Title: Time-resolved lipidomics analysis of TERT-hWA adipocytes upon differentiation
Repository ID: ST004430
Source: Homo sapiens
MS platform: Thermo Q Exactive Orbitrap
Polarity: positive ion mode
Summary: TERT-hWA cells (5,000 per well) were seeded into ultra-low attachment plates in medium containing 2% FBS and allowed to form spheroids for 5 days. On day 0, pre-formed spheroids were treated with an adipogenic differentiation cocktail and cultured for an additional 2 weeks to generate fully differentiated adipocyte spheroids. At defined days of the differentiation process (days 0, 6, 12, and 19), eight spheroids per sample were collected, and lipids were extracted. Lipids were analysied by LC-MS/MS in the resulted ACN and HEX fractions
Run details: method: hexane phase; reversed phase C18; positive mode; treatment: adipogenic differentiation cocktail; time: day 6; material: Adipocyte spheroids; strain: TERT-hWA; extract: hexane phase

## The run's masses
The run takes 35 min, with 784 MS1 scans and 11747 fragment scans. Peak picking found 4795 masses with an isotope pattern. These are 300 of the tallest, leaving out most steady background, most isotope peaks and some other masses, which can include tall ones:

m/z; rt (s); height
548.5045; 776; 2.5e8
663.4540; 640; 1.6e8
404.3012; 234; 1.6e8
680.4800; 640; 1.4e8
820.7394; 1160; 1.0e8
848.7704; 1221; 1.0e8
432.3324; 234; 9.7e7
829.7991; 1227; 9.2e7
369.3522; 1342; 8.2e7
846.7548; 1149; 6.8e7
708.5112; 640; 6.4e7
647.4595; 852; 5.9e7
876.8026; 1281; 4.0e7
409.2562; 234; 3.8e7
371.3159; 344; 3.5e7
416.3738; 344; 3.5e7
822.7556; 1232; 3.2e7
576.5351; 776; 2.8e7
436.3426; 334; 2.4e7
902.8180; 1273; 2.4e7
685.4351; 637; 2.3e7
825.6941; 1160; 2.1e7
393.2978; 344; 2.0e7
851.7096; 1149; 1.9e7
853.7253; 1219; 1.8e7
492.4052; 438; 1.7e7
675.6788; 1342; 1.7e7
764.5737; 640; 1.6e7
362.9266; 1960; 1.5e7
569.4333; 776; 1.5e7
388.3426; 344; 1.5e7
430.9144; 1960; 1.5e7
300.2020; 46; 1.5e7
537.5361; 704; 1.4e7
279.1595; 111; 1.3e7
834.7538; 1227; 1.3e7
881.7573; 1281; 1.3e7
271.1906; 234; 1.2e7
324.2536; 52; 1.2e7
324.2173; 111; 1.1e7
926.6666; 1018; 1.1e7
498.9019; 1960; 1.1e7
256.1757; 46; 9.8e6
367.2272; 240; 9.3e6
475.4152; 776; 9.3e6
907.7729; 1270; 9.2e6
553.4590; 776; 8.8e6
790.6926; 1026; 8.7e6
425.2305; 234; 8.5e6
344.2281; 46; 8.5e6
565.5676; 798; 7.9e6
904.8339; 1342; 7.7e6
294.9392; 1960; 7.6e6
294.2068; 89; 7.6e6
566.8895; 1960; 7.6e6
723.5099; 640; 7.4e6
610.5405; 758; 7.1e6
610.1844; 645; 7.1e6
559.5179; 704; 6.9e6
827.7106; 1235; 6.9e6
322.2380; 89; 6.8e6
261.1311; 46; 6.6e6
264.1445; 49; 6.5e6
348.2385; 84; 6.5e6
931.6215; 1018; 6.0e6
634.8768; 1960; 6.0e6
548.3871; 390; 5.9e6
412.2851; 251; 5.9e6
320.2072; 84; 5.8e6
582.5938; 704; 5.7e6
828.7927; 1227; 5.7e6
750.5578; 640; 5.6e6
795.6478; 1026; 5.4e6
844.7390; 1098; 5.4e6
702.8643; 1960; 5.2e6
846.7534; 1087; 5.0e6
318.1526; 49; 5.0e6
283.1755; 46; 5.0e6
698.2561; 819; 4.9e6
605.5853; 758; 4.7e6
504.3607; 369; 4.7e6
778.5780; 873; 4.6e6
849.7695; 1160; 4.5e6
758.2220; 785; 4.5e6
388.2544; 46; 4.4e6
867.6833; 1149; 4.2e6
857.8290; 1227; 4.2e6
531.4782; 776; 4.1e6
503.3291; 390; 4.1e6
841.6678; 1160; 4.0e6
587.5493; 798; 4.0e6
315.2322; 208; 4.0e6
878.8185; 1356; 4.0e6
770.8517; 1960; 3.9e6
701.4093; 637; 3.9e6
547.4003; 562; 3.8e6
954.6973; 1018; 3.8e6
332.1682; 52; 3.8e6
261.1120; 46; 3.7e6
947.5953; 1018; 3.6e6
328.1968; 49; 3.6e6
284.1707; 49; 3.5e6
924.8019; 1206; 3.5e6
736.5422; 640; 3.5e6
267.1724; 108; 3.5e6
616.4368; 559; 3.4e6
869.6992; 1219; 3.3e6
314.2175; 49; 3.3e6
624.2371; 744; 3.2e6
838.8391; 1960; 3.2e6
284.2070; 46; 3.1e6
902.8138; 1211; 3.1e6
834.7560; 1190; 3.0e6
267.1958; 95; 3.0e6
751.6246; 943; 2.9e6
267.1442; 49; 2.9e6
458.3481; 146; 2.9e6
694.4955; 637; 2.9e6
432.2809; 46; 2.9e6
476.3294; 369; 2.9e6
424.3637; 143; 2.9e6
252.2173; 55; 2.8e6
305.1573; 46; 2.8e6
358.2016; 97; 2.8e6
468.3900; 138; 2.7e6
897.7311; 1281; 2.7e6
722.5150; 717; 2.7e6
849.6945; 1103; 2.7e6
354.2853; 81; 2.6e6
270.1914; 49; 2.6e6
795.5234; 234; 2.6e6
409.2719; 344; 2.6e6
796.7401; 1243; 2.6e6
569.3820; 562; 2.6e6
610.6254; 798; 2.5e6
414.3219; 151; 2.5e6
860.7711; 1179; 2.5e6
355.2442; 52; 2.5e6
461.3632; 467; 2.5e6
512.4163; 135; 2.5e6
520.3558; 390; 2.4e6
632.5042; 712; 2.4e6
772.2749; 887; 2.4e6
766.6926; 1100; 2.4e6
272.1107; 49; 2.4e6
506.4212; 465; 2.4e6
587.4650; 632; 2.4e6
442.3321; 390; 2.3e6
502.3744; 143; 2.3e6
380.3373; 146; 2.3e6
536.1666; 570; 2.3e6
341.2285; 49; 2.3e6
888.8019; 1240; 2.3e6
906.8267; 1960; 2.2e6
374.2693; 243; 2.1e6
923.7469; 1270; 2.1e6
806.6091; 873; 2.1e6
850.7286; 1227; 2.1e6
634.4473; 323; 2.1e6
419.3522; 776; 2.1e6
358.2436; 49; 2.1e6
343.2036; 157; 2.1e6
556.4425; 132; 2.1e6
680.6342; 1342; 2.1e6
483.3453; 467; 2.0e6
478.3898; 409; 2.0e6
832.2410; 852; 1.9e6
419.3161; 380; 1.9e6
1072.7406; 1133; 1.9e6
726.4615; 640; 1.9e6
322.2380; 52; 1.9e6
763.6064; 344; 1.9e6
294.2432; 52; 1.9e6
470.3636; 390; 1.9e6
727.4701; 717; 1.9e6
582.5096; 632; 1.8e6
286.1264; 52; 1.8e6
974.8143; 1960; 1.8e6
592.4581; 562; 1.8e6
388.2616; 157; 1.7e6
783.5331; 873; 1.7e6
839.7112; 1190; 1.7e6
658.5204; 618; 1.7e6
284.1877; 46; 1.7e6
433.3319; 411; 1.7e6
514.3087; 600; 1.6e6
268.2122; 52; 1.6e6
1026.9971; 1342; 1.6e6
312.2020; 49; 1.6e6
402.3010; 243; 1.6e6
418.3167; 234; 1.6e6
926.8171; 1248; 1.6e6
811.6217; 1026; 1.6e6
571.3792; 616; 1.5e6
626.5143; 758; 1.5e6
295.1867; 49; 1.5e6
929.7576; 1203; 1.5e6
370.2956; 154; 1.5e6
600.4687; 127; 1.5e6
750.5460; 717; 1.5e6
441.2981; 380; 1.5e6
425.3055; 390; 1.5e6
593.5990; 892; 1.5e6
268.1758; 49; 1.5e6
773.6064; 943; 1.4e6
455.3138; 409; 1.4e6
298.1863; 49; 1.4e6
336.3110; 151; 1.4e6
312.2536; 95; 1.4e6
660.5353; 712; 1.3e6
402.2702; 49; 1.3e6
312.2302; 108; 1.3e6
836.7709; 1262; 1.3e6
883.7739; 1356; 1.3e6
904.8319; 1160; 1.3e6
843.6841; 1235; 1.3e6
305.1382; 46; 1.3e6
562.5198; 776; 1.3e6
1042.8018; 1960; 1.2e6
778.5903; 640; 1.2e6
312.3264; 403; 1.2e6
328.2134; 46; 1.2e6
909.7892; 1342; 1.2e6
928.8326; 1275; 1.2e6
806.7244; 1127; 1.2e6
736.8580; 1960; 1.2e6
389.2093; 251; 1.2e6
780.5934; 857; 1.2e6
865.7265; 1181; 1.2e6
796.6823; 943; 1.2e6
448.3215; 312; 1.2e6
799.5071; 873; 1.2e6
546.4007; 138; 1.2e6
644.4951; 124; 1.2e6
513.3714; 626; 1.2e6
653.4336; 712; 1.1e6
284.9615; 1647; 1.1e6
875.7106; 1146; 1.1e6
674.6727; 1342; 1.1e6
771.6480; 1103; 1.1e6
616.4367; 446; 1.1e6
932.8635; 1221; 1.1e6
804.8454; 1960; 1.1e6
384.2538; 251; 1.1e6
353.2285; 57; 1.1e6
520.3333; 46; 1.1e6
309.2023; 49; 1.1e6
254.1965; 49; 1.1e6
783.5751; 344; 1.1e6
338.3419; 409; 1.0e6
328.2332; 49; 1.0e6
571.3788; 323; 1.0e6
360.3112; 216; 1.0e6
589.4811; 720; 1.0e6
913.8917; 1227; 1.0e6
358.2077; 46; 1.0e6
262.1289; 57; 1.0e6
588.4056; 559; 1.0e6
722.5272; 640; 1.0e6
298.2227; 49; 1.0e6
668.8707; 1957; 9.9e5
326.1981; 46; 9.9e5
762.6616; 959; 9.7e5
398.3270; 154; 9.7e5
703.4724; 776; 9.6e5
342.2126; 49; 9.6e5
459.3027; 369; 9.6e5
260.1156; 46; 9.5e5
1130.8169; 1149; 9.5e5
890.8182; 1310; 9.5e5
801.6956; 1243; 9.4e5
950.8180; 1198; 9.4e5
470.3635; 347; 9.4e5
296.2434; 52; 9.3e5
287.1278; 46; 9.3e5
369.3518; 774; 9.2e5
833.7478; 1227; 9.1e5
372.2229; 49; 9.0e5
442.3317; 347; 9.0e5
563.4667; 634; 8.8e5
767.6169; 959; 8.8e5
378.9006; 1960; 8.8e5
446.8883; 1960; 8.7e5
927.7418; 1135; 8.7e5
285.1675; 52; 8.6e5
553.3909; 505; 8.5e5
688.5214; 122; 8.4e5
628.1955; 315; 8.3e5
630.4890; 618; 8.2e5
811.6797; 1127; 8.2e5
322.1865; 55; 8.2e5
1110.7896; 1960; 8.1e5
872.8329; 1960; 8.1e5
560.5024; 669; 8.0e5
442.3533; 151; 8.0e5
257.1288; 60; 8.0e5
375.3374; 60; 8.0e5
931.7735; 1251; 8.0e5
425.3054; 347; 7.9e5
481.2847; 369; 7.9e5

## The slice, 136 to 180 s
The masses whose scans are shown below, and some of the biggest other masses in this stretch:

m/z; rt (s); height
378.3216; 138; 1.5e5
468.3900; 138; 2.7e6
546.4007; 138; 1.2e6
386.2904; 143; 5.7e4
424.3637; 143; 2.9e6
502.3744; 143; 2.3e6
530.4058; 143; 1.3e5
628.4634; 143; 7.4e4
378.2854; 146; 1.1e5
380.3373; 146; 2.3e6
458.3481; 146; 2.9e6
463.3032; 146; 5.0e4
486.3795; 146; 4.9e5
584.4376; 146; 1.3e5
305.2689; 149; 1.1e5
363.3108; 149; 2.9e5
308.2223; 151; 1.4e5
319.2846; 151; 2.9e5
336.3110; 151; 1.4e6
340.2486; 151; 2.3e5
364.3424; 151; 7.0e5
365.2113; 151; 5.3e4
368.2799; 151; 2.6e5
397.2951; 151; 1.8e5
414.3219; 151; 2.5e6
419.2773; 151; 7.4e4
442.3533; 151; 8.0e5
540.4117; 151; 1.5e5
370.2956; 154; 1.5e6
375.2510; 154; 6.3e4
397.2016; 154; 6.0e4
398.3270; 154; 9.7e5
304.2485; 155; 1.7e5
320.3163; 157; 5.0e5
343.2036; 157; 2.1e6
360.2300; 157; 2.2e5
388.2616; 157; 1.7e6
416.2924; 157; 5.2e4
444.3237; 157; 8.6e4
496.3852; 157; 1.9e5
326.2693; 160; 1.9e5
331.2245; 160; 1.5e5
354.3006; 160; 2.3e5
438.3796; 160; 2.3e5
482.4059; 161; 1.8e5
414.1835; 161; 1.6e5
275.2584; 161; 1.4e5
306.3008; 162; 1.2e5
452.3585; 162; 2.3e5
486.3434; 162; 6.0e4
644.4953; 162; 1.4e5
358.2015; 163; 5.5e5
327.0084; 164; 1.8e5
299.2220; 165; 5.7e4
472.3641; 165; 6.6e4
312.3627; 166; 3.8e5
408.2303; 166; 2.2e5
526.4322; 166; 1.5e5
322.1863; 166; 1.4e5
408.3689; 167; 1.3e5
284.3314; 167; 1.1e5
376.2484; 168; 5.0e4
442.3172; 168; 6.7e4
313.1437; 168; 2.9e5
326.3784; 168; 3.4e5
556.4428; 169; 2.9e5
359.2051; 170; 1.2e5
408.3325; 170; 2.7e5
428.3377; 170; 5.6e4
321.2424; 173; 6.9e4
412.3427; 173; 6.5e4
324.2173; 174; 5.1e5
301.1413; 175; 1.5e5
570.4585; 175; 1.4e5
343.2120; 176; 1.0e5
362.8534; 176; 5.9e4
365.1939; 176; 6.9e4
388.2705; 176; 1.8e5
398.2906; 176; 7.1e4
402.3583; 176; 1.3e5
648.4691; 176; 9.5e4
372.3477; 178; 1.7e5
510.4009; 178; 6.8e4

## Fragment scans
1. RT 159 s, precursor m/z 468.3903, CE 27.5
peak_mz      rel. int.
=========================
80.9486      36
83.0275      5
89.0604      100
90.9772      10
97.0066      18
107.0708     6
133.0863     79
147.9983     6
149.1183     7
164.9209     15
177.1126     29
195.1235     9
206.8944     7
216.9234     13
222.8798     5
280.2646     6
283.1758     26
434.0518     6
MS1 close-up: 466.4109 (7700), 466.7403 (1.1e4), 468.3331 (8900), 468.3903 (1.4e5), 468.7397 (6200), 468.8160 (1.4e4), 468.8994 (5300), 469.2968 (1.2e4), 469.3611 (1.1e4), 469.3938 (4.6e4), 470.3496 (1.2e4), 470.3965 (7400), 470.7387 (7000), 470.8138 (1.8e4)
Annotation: C24H54NO7+; most likely C24H50O7 as [M+NH4]+. No structure assigned. Confidence 0.79. Likely class: Organooxygen compounds.
Peak assignments:
- 283.1758 = C12H27O7+
- 195.1235 = C8H19O5+
- 149.1183 = C7H17O3+
- 107.0708 = C4H11O3+
Candidates for C24H50O7 [M+NH4]+, with the chance of each:
- Hexaethylene glycol monododecyl ether, CCCCCCCCCCCCOCCOCCOCCOCCOCCOCCO (0.19)
- none of these (0.81)

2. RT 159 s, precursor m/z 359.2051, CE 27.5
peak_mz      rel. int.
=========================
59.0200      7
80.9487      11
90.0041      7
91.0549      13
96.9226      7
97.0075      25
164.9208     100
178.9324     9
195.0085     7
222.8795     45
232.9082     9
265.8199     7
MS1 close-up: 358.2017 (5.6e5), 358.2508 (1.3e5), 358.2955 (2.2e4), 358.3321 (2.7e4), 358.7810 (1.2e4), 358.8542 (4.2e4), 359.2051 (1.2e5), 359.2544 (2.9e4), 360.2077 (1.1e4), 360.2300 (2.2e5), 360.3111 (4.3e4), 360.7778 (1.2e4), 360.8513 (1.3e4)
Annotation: Ion formula probably C21H28NO4+. What was isolated is the M+1 isotope of that ion.

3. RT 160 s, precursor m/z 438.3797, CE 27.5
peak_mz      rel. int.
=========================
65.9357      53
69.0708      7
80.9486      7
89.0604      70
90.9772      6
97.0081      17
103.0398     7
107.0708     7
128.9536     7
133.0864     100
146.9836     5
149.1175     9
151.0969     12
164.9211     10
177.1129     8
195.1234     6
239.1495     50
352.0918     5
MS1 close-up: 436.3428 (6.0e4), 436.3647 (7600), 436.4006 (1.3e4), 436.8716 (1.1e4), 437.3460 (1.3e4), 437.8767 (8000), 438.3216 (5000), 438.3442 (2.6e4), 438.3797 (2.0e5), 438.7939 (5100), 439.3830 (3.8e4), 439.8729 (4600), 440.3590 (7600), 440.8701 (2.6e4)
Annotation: C23H52NO6+; most likely C23H48O6 as [M+NH4]+. No structure assigned. Confidence 0.88. Likely class: Organooxygen compounds.
Peak assignments:
- 239.1495 = C10H23O6+
- 195.1234 = C8H19O5+
- 151.0969 = C6H15O4+
- 149.1175 = C7H17O3+
- 107.0708 = C4H11O3+
- 103.0398 = C4H7O3+
- 69.0708 = C5H9+

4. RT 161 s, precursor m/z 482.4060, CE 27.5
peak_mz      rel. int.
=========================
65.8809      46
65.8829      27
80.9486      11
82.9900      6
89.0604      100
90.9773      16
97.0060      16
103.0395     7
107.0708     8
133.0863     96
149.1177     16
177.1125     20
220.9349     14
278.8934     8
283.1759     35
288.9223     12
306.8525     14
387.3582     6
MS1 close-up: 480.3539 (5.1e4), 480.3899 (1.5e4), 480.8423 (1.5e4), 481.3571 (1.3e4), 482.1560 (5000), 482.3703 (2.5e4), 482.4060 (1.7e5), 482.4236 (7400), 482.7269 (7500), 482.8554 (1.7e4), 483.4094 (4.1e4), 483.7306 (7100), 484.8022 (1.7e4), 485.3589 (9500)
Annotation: C25H56NO7+; most likely C25H52O7 as [M+NH4]+. No structure assigned. This scan alone may not settle the call. Confidence 0.91.
Peak assignments:
- 283.1759 = C12H27O7+
- 149.1177 = C7H17O3+
- 107.0708 = C4H11O3+
- 103.0395 = C4H7O3+
Candidates for C25H52O7 [M+NH4]+, with the chance of each:
- CCCCCCCCCCCCCOCCOCCOCCOCCOCCOCCO (0.26)
- CC(C)CCCCCCCCCCOCCOCCOCCOCCOCCOCCO (0.04)
- CCCCCCCCCCCC(C)OCCOCCOCCOCCOCCOCCO (in silico) (0.03)
- none of these (0.67)

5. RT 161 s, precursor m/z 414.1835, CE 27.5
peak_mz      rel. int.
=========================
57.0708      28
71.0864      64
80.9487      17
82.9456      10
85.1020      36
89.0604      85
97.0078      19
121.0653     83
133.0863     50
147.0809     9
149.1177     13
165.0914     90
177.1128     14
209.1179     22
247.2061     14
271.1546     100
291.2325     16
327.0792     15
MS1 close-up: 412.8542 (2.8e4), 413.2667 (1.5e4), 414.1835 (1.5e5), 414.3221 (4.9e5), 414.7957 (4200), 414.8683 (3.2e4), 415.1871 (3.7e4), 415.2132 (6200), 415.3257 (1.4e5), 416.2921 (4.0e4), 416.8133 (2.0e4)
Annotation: Small ions: 149.1177 C7H17O3+, 133.0863 C6H13O3+, 121.0653 C8H9O+, 89.0604 C4H9O2+, 85.1020 C6H13+, 71.0864 C5H11+. Commonly read as 133.0863 (polyethylene glycol unit), 89.0604 (polyethylene glycol unit), though other structures fit. The spectrum may be mixed.

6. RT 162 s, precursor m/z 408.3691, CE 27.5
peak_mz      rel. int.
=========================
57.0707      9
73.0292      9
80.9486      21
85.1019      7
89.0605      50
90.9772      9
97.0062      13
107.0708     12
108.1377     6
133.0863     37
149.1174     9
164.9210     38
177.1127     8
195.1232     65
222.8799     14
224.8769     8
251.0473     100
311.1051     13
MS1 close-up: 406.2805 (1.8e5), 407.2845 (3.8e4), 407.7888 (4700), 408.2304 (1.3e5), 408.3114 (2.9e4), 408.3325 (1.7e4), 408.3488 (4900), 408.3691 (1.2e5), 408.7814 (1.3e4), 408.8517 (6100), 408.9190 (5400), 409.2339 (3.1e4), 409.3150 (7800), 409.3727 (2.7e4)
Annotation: Ion formula probably C22H50NO5+. Some main peaks are unassigned, so the spectrum may be mixed. The spectrum may be mixed.

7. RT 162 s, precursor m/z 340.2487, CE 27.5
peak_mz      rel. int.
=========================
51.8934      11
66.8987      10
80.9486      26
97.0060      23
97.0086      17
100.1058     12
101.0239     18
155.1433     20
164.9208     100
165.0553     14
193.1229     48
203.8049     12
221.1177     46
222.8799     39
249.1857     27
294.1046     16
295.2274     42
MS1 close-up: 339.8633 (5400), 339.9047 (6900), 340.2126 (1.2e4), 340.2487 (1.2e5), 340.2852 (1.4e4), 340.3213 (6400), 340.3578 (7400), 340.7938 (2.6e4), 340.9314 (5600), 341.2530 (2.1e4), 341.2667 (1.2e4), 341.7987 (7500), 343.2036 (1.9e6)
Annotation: Ion formula probably C19H34NO4+. This scan alone may not settle the call. Some main peaks are unassigned, so the spectrum may be mixed.

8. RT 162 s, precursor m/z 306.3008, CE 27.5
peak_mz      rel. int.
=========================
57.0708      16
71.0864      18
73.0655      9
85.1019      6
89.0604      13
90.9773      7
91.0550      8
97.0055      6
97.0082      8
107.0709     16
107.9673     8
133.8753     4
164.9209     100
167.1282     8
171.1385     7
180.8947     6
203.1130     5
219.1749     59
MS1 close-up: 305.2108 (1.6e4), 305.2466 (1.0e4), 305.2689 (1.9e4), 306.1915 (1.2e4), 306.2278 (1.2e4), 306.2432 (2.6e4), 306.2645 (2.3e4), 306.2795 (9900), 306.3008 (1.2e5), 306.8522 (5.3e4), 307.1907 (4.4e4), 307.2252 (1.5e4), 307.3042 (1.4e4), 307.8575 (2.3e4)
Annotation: C17H40NO3+; most likely C17H36O3 as [M+NH4]+. No structure assigned. Some main peaks are unassigned, so the spectrum may be mixed.

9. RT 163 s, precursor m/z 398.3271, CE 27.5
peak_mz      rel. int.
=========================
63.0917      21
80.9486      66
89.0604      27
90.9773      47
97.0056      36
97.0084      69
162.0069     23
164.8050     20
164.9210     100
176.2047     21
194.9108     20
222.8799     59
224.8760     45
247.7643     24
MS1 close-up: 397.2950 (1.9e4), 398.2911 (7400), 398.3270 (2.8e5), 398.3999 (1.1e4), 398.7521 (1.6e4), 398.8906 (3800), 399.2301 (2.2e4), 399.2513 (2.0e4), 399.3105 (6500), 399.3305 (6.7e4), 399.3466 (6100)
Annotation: Ion formula C23H44NO4+; adduct and structure open. This scan alone may not settle the call. Some main peaks are unassigned, so the spectrum may be mixed.

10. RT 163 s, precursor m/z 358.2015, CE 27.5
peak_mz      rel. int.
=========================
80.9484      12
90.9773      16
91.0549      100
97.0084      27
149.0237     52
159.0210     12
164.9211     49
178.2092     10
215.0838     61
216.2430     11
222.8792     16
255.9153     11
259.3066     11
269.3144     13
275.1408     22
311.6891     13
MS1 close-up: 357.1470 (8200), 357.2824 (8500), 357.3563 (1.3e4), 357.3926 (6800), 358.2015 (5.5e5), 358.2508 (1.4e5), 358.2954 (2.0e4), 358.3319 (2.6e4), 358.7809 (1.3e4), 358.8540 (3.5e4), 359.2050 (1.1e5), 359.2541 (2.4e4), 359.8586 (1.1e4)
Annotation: Ion formula probably C21H28NO4+. This scan alone may not settle the call. Some main peaks are unassigned, so the spectrum may be mixed.

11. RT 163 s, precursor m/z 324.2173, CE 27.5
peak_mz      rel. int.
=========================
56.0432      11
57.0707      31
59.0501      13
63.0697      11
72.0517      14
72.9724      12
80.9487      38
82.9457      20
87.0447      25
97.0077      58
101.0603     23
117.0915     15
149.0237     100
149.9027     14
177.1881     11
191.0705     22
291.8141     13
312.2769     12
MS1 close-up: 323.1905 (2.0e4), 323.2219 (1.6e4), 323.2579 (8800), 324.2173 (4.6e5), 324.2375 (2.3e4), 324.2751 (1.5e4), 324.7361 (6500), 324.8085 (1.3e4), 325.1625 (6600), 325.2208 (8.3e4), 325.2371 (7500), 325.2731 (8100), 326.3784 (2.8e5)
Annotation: Ion formula C18H30NO4+; adduct and structure open. This scan alone may not settle the call. Some main peaks are unassigned, so the spectrum may be mixed.

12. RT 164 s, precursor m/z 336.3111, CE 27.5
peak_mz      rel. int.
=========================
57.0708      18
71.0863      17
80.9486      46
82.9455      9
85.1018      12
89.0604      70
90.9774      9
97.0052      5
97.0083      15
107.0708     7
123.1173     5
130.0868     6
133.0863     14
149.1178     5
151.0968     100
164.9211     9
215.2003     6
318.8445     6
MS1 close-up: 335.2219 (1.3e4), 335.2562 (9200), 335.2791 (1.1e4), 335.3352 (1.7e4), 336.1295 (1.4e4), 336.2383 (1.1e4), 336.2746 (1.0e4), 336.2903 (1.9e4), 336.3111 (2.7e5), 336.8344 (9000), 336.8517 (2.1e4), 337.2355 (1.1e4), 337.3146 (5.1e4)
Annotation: [M+NH4]+ of C18H38O4; probably Triethylene Glycol Monododecyl Ether, CCCCCCCCCCCCOCCOCCOCCO or a near isomer. Confidence 0.75. Likely class: Organooxygen compounds.
Peak assignments:
- 151.0968 = C6H15O4+
- 149.1178 = C7H17O3+
- 123.1173 = C9H15+
- 107.0708 = C4H11O3+
- 85.1018 = C6H13+
- 71.0863 = C5H11+
- 57.0708 = C4H9+

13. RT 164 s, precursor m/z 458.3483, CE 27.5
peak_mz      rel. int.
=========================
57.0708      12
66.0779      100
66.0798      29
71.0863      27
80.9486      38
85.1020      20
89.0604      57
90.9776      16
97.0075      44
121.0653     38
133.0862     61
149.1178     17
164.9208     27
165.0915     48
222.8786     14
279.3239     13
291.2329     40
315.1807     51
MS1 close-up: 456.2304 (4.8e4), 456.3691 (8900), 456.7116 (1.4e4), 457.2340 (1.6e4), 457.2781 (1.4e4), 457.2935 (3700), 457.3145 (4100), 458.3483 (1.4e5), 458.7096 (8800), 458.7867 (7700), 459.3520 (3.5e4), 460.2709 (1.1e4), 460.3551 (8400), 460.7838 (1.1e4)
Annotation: C25H48NO6+; most likely C25H44O6 as [M+NH4]+. No structure assigned. Some main peaks are unassigned, so the spectrum may be mixed.

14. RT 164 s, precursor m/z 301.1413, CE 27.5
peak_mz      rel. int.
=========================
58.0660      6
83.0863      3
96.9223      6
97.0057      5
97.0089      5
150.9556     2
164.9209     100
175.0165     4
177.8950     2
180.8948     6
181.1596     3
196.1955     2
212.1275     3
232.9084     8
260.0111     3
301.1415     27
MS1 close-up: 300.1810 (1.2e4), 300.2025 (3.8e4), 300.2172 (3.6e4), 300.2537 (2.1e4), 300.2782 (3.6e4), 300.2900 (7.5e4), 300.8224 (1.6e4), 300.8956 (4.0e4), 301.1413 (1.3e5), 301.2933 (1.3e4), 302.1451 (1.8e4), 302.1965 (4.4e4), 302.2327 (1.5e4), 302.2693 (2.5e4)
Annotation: Ion formula C16H22NaO4+; adduct and structure open. This ion alone may not settle the call. Some main peaks are unassigned, so the spectrum may be mixed.

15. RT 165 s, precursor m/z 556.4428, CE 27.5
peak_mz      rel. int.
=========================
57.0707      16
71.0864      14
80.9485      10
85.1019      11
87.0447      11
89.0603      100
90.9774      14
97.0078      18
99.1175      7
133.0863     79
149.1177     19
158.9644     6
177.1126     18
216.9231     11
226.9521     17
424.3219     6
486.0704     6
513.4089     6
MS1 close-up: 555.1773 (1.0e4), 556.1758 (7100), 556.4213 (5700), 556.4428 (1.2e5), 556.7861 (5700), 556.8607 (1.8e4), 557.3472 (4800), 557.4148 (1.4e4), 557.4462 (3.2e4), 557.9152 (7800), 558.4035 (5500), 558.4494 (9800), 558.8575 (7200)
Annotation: Tentatively Octaethylene glycol monododecyl ether, CCCCCCCCCCCCOCCOCCOCCOCCOCCOCCOCCOCCO or a related isomer (C28H58O9, [M+NH4]+). Confidence 0.54. Likely class: Organooxygen compounds.
Peak assignments:
- 177.1126 = C8H17O4+
- 149.1177 = C7H17O3+
- 133.0863 = C6H13O3+
- 99.1175 = C7H15+
- 89.0603 = C4H9O2+
- 87.0447 = C4H7O2+
- 85.1019 = C6H13+
- 71.0864 = C5H11+
- 57.0707 = C4H9+

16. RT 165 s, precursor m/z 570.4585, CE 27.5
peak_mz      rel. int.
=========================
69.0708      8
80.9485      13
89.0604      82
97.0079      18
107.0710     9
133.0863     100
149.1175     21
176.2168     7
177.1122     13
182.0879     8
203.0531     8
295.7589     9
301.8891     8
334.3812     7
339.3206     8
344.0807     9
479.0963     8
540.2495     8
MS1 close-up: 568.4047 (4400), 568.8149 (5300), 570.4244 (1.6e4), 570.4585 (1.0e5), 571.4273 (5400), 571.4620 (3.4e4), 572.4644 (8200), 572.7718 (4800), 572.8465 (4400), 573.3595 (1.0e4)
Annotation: C29H64NO9+; most likely C29H60O9 as [M+NH4]+. No structure assigned. Confidence 0.91. Likely class: Organooxygen compounds. This scan alone may not settle the call.
Peak assignments:
- 177.1122 = C8H17O4+
- 149.1175 = C7H17O3+
- 133.0863 = C6H13O3+
- 107.0710 = C4H11O3+
- 89.0604 = C4H9O2+
- 69.0708 = C5H9+
Candidates for C29H60O9 [M+NH4]+, with the chance of each:
- CCCCCCCCCCCCCOCCOCCOCCOCCOCCOCCOCCOCCO (0.43)
- CC(C)CCCCCCCCCCOCCOCCOCCOCCOCCOCCOCCOCCO (0.06)
- none of these (0.51)

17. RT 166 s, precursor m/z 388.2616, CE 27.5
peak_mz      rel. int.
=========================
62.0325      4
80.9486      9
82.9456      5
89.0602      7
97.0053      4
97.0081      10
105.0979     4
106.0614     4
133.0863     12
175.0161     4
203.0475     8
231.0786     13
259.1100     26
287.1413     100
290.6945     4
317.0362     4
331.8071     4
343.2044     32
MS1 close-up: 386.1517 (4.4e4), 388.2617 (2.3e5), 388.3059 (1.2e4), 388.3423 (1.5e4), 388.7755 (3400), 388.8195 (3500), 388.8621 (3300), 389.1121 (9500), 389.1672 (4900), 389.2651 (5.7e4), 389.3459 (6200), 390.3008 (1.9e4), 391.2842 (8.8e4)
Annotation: C20H39NO4P+; most likely C20H35O4P as [M+NH4]+. No structure assigned. Confidence 0.85.
Peak assignments:
- 343.2044 = C18H32O4P+ (C2H7N lost)
- 287.1413 = C14H24O4P+
- 259.1100 = C12H20O4P+
- 231.0786 = C10H16O4P+
- 203.0475 = C8H12O4P+

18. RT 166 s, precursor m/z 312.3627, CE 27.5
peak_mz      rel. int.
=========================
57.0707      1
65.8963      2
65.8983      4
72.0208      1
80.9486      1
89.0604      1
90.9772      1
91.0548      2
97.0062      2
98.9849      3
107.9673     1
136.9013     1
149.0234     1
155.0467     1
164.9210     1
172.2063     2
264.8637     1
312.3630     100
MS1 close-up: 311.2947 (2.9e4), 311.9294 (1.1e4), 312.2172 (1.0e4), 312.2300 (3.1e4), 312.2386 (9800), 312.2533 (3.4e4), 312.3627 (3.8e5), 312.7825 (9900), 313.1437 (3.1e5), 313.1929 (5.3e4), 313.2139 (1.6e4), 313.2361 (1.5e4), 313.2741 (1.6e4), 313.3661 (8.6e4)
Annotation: Small ions: 172.2063 C11H26N+, 91.0548 C7H7+, 89.0604 C4H9O2+. Commonly read as 91.0548 (benzyl or tropylium), 89.0604 (polyethylene glycol unit), though other structures fit.

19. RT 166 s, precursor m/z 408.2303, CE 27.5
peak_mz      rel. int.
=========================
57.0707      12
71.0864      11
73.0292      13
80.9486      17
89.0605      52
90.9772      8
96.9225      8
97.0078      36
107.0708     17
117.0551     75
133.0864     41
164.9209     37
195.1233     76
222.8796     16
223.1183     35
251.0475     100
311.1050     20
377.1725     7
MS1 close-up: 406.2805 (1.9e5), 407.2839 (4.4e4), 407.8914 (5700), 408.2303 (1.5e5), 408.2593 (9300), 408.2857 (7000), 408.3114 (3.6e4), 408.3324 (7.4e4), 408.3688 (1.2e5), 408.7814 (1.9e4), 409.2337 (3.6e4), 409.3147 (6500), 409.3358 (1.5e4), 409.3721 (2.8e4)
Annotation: Small ions: 133.0864 C6H13O3+, 117.0551 C5H9O3+, 107.0708 C4H11O3+, 89.0605 C4H9O2+, 73.0292 C3H5O2+, 71.0864 C5H11+. Commonly read as 133.0864 (polyethylene glycol unit), 89.0605 (polyethylene glycol unit), though other structures fit. The spectrum may be mixed.

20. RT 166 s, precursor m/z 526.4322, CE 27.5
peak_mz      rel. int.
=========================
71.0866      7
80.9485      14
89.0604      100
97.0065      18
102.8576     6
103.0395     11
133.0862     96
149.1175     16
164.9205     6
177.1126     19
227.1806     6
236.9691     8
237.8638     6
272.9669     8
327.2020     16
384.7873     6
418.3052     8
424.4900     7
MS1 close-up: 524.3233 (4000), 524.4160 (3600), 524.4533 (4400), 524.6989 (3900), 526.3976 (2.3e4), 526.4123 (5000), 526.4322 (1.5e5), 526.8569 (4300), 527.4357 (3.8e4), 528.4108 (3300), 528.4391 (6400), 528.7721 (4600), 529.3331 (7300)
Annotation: C27H60NO8+; most likely C27H56O8 as [M+NH4]+. No structure assigned. Confidence 0.88.
Peak assignments:
- 327.2020 = C14H31O8+
- 227.1806 = C17H23+
- 149.1175 = C7H17O3+
- 103.0395 = C4H7O3+
- 71.0866 = C5H11+
Candidates for C27H56O8 [M+NH4]+, with the chance of each:
- CCCCCCCCCCCCCOCCOCCOCCOCCOCCOCCOCCO (0.26)
- CC(C)CCCCCCCCCCOCCOCCOCCOCCOCCOCCOCCO (0.07)
- CCCCCCCCCCCC(C)OCCOCCOCCOCCOCCOCCOCCO (in silico) (0.04)
- none of these (0.63)

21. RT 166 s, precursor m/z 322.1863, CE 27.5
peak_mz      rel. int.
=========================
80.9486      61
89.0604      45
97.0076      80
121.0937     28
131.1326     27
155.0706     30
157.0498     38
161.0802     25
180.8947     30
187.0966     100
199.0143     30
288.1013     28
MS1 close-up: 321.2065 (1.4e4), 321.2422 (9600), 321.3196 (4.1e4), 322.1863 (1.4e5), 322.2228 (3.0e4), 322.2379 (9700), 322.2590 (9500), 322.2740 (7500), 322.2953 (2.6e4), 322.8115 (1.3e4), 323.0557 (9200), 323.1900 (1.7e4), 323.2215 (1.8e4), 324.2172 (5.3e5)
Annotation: Small ions: 89.0604 C4H9O2+. Commonly read as 89.0604 (polyethylene glycol unit), though other structures fit.

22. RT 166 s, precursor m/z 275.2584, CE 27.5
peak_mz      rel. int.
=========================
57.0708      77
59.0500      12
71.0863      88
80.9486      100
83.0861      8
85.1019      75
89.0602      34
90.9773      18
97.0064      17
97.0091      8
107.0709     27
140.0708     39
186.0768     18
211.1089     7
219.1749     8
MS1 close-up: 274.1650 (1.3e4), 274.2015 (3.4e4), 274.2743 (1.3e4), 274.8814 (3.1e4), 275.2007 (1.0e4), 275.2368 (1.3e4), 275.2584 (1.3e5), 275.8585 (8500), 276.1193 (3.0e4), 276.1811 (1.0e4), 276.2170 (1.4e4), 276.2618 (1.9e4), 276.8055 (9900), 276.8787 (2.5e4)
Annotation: Ion formula C16H35O3+; adduct and structure open. Confidence 1.00. Likely class: Organooxygen compounds.
Peak assignments:
- 107.0709 = C4H11O3+
- 85.1019 = C6H13+
- 83.0861 = C6H11+
- 71.0863 = C5H11+
- 59.0500 = C3H7O+
- 57.0708 = C4H9+

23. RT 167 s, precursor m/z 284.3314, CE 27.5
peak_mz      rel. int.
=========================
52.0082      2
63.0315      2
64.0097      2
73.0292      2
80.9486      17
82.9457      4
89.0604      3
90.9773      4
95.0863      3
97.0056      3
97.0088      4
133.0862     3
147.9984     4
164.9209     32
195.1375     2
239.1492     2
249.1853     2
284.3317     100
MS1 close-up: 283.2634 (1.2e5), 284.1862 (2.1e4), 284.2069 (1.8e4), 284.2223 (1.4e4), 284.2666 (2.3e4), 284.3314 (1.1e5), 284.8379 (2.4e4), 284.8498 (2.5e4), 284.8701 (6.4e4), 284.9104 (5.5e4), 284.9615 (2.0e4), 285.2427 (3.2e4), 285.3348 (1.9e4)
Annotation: Small ions: 73.0292 C3H5O2+. The spectrum may be mixed.

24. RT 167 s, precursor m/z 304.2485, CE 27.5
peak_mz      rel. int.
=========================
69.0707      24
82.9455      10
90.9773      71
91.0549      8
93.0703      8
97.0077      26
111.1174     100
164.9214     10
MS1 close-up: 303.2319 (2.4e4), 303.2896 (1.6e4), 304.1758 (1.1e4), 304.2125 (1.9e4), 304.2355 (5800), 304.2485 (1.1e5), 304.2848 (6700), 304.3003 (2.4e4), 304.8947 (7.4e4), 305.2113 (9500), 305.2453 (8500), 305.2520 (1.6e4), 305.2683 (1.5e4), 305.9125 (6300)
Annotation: Likely 2,2,4-Trimethyl-1,3-pentadienol diisobutyrate, CC(C)C(=O)OCC(C)(C)C(OC(=O)C(C)C)C(C)C (C16H30O4, [M+NH4]+). Confidence 0.83.
Peak assignments:
- 111.1174 = C8H15+
- 93.0703 = C7H9+
- 91.0549 = C7H7+
- 69.0707 = C5H9+
Candidates for C16H30O4 [M+NH4]+, with the chance of each:
- 2,2,4-Trimethyl-1,3-pentadienol diisobutyrate, CC(C)C(=O)OCC(C)(C)C(OC(=O)C(C)C)C(C)C (0.83)
- (3-butanoyloxy-2,2,4-trimethylpentyl) butanoate, CCCC(=O)OCC(C)(C)C(OC(=O)CCC)C(C)C (0.04)
- none of these (0.13)

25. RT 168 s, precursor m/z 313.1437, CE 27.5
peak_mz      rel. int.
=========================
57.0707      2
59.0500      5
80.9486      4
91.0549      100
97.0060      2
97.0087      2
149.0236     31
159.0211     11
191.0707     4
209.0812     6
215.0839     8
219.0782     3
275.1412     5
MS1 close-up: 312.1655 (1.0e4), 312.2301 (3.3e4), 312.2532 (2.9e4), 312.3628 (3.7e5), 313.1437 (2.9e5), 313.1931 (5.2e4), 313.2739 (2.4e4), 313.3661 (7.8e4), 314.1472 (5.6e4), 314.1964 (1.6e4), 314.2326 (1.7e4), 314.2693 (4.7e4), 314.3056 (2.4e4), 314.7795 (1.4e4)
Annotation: [M+H]+ of C19H20O4; probably Benzyl butyl phthalate, CCCCOC(=O)c1ccccc1C(=O)OCc1ccccc1 or a near isomer. Confidence 0.83. Likely class: Benzene and substituted derivatives.
Peak assignments:
- 209.0812 = C11H13O4+
- 149.0236 = C8H5O3+
- 91.0549 = C7H7+
- 59.0500 = C3H7O+

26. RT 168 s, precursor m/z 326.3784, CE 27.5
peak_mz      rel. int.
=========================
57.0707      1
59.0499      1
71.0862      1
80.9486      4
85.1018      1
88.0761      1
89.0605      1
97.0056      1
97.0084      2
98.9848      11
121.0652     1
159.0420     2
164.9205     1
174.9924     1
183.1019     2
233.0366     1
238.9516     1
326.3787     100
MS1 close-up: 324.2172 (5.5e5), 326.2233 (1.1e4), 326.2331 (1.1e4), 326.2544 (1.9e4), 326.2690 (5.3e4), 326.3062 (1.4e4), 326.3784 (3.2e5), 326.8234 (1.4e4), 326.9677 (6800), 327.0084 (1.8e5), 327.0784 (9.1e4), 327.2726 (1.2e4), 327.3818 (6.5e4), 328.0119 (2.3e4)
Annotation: Ion formula probably C22H48N+. The call may need more than this one scan.

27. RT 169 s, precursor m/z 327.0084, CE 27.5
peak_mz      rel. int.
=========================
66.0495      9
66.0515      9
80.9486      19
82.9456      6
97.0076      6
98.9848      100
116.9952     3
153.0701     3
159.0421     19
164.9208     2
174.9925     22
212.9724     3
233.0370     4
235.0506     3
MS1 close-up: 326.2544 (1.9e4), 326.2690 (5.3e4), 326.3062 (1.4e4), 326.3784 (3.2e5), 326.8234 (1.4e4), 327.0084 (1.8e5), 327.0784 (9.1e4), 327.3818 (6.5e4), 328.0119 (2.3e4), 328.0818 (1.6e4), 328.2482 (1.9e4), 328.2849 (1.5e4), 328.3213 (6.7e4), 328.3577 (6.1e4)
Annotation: Ion formula probably C9H19Cl3O4P+. The spectrum may be mixed.

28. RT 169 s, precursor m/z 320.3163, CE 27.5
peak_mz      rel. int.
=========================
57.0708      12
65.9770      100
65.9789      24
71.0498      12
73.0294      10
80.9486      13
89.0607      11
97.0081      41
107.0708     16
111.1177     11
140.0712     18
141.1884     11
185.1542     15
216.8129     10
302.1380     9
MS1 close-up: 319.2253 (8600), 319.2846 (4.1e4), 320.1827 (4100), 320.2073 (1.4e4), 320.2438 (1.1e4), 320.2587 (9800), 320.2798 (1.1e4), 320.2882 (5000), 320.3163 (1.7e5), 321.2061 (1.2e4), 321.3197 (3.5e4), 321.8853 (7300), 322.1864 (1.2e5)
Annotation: Ion formula probably C18H42NO3+. This scan alone may not settle the call. Some main peaks are unassigned, so the spectrum may be mixed.

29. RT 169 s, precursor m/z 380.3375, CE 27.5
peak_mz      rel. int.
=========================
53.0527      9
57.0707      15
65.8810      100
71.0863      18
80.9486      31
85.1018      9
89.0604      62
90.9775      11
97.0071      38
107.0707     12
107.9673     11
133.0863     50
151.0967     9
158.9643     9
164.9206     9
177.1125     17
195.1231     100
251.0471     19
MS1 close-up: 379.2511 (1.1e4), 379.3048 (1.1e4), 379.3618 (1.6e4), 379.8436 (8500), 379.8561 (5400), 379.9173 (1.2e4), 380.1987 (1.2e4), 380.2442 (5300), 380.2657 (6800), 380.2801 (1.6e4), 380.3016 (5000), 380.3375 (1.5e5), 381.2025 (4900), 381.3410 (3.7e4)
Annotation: Ion formula C20H46NO5+; adduct and structure open. Confidence 0.96. Likely class: Organooxygen compounds.
Peak assignments:
- 195.1231 = C8H19O5+
- 151.0967 = C6H15O4+
- 107.0707 = C4H11O3+
- 85.1018 = C6H13+
- 71.0863 = C5H11+
- 57.0707 = C4H9+

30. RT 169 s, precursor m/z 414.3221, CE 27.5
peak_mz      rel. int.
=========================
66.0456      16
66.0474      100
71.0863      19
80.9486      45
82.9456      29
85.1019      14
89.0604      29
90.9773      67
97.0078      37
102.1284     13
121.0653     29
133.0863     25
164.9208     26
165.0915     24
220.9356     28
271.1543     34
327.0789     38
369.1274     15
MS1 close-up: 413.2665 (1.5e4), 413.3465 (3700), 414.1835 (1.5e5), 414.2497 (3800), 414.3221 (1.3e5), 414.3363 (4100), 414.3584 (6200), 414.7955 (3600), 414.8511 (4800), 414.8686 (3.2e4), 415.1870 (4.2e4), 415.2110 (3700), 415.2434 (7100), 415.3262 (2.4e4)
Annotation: Ion formula probably C23H44NO5+. Some main peaks are unassigned, so the spectrum may be mixed. The spectrum may be mixed.

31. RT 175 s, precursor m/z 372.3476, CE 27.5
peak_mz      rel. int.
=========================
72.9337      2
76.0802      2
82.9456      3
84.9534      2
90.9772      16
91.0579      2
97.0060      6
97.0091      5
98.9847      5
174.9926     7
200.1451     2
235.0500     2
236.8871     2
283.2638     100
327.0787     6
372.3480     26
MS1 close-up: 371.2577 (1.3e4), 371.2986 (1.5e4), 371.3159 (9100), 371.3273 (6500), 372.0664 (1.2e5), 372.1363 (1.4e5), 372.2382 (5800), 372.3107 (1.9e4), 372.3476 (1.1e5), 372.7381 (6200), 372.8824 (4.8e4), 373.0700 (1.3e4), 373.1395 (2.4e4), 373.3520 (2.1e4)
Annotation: Tentatively 2-hexadecanoyloxyethyl-(2-hydroxyethyl)-dimethylazanium, CCCCCCCCCCCCCCCC(=O)OCC[N+](C)(C)CCO or a related isomer (C22H46NO3, [M]+). Confidence 0.69. The spectrum may be mixed.
Peak assignments:
- 372.3480 = C22H46NO3+ (precursor)
- 283.2638 = C18H35O2+ (C4H11NO lost)

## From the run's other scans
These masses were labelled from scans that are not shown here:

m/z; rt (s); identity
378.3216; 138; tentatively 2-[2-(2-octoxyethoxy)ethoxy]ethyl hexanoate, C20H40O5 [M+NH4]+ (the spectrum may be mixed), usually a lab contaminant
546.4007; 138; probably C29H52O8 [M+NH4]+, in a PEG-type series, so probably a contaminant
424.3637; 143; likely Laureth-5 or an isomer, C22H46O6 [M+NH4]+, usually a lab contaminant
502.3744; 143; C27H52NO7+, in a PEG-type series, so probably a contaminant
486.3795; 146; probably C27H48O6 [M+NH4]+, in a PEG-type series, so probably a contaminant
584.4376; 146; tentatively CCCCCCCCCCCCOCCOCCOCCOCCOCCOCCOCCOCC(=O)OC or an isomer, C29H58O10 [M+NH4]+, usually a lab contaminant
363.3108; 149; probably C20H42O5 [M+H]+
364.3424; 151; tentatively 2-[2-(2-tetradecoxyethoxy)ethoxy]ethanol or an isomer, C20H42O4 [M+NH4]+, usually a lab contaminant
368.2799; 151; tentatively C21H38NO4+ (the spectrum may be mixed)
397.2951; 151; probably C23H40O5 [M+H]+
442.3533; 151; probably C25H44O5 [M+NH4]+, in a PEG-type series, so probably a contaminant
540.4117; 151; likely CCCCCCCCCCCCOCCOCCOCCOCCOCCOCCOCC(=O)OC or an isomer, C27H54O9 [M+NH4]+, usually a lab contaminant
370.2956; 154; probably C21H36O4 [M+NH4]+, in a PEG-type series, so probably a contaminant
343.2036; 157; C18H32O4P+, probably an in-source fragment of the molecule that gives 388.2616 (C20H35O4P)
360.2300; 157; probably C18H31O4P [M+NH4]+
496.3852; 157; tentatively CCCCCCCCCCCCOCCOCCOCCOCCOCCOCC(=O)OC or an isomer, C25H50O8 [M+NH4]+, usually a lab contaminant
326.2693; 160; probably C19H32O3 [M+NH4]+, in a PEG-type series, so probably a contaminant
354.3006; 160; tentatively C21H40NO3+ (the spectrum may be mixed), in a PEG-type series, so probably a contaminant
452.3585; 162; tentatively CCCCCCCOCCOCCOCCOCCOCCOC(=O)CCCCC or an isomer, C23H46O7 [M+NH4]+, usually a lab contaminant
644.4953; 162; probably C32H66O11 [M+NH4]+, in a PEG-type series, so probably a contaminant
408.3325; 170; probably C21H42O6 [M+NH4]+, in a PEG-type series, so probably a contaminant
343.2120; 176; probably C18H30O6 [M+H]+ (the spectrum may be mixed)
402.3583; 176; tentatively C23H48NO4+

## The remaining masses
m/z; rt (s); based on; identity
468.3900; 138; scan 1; probably C24H50O7 [M+NH4]+, in a PEG-type series, so probably a contaminant
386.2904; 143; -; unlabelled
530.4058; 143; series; likely a PEG-type polymer or detergent, in a series 44.026 Da apart in neutral mass
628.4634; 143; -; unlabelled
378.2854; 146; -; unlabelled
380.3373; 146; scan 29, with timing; probably [M+NH4]+ of the molecule that gives 363.3108 (C20H42O5)
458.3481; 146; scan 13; probably C25H44O6 [M+NH4]+ (the spectrum may be mixed), in a PEG-type series, so probably a contaminant
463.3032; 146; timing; probably [M+Na]+ of the molecule that gives 458.3481 (C25H44O6), in a PEG-type series, so probably a contaminant
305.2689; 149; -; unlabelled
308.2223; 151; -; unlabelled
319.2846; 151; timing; probably [M+H]+ of the molecule that gives 336.3110 (likely Triethylene Glycol Monododecyl Ether or an isomer), usually a lab contaminant
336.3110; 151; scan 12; likely Triethylene Glycol Monododecyl Ether or an isomer, C18H38O4 [M+NH4]+, usually a lab contaminant
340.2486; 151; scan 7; tentatively C19H34NO4+ (the spectrum may be mixed)
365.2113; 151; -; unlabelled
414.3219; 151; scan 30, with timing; probably [M+NH4]+ of the molecule that gives 397.2951 (C23H40O5)
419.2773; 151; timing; probably [M+Na]+ of the molecule that gives 397.2951 (C23H40O5)
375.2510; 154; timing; probably [M+Na]+ of the molecule that gives 370.2956 (C21H36O4), in a PEG-type series, so probably a contaminant
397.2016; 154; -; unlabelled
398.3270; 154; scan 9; probably C23H44NO4+ (the spectrum may be mixed), in a PEG-type series, so probably a contaminant
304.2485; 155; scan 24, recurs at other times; likely 2,2,4-Trimethyl-1,3-pentadienol diisobutyrate, C16H30O4 [M+NH4]+, usually a lab contaminant (perhaps background, or a peak's tail)
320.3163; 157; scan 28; tentatively C18H42NO3+ (the spectrum may be mixed)
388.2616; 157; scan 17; probably C20H35O4P [M+NH4]+
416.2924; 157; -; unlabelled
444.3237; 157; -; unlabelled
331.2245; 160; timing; probably [M+Na]+ of the molecule that gives 326.2693 (C19H32O3), in a PEG-type series, so probably a contaminant
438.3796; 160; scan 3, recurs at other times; probably C23H48O6 [M+NH4]+ (perhaps background, or a peak's tail)
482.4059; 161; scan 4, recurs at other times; probably C25H52O7 [M+NH4]+ (perhaps background, or a peak's tail)
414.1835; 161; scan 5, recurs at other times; unlabelled (perhaps background, or a peak's tail)
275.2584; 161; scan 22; C16H35O3+
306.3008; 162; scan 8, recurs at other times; probably C17H36O3 [M+NH4]+ (the spectrum may be mixed) (perhaps background, or a peak's tail)
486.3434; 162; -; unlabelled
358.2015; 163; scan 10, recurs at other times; tentatively C21H28NO4+ (the spectrum may be mixed) (perhaps background, or a peak's tail)
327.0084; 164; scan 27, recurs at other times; tentatively C9H19Cl3O4P+ (the spectrum may be mixed) (perhaps background, or a peak's tail)
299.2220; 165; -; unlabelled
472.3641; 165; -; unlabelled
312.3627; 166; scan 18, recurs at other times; unlabelled (perhaps background, or a peak's tail)
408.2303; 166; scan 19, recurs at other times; unlabelled (perhaps background, or a peak's tail)
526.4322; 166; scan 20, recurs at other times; probably C27H56O8 [M+NH4]+ (perhaps background, or a peak's tail)
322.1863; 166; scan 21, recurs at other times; unlabelled (perhaps background, or a peak's tail)
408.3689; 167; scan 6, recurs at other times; tentatively C22H50NO5+ (the spectrum may be mixed) (perhaps background, or a peak's tail)
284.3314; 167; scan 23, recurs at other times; unlabelled (perhaps background, or a peak's tail)
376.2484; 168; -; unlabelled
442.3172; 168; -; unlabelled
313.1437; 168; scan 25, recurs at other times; likely Benzyl butyl phthalate or an isomer, C19H20O4 [M+H]+, usually a lab contaminant (perhaps background, or a peak's tail)
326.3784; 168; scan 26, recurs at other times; tentatively C22H48N+ (perhaps background, or a peak's tail)
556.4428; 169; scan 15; tentatively Octaethylene glycol monododecyl ether or an isomer, C28H58O9 [M+NH4]+, usually a lab contaminant
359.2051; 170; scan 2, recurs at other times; perhaps an isotope peak of C21H28NO4+ (perhaps background, or a peak's tail)
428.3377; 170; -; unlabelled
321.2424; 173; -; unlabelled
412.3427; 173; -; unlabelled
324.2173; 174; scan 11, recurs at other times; probably C18H30NO4+ (the spectrum may be mixed) (perhaps background, or a peak's tail)
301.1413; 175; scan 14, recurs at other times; probably C16H22NaO4+ (the spectrum may be mixed) (perhaps background, or a peak's tail)
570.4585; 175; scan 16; probably C29H60O9 [M+NH4]+
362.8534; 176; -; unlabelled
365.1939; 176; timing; probably [M+Na]+ of the molecule that gives 343.2120 (C18H30O6)
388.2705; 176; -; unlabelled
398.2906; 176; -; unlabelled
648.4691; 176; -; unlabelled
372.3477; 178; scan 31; tentatively 2-hexadecanoyloxyethyl-(2-hydroxyethyl)-dimethylazanium or an isomer, C22H46NO3 [M]+ (the spectrum may be mixed)
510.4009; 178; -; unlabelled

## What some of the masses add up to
- At 146 s, 2 masses probably come from one molecule, C25H44O6, in a PEG-type series, so probably a contaminant: 458.3481 [M+NH4]+ and 463.3032 [M+Na]+.
- At 149 s, 2 masses probably come from one molecule, C20H42O5: 363.3108 [M+H]+ and 380.3373 [M+NH4]+.
- At 151 s, 2 masses probably come from one molecule, likely Triethylene Glycol Monododecyl Ether or an isomer (C18H38O4), usually a lab contaminant: 336.3110 [M+NH4]+ and 319.2846 [M+H]+.
- At 151 s, 3 masses probably come from one molecule, C23H40O5: 397.2951 [M+H]+, 419.2773 [M+Na]+ and 414.3219 [M+NH4]+.
- At 154 s, 2 masses probably come from one molecule, C21H36O4, in a PEG-type series, so probably a contaminant: 370.2956 [M+NH4]+ and 375.2510 [M+Na]+.
- At 157 s, 2 masses probably come from one molecule, C20H35O4P: 388.2616 [M+NH4]+ and 343.2036 fragment.
- At 160 s, 2 masses probably come from one molecule, C19H32O3, in a PEG-type series, so probably a contaminant: 326.2693 [M+NH4]+ and 331.2245 [M+Na]+.
- At 176 s, 2 masses probably come from one molecule, C18H30O6: 343.2120 [M+H]+ and 365.1939 [M+Na]+.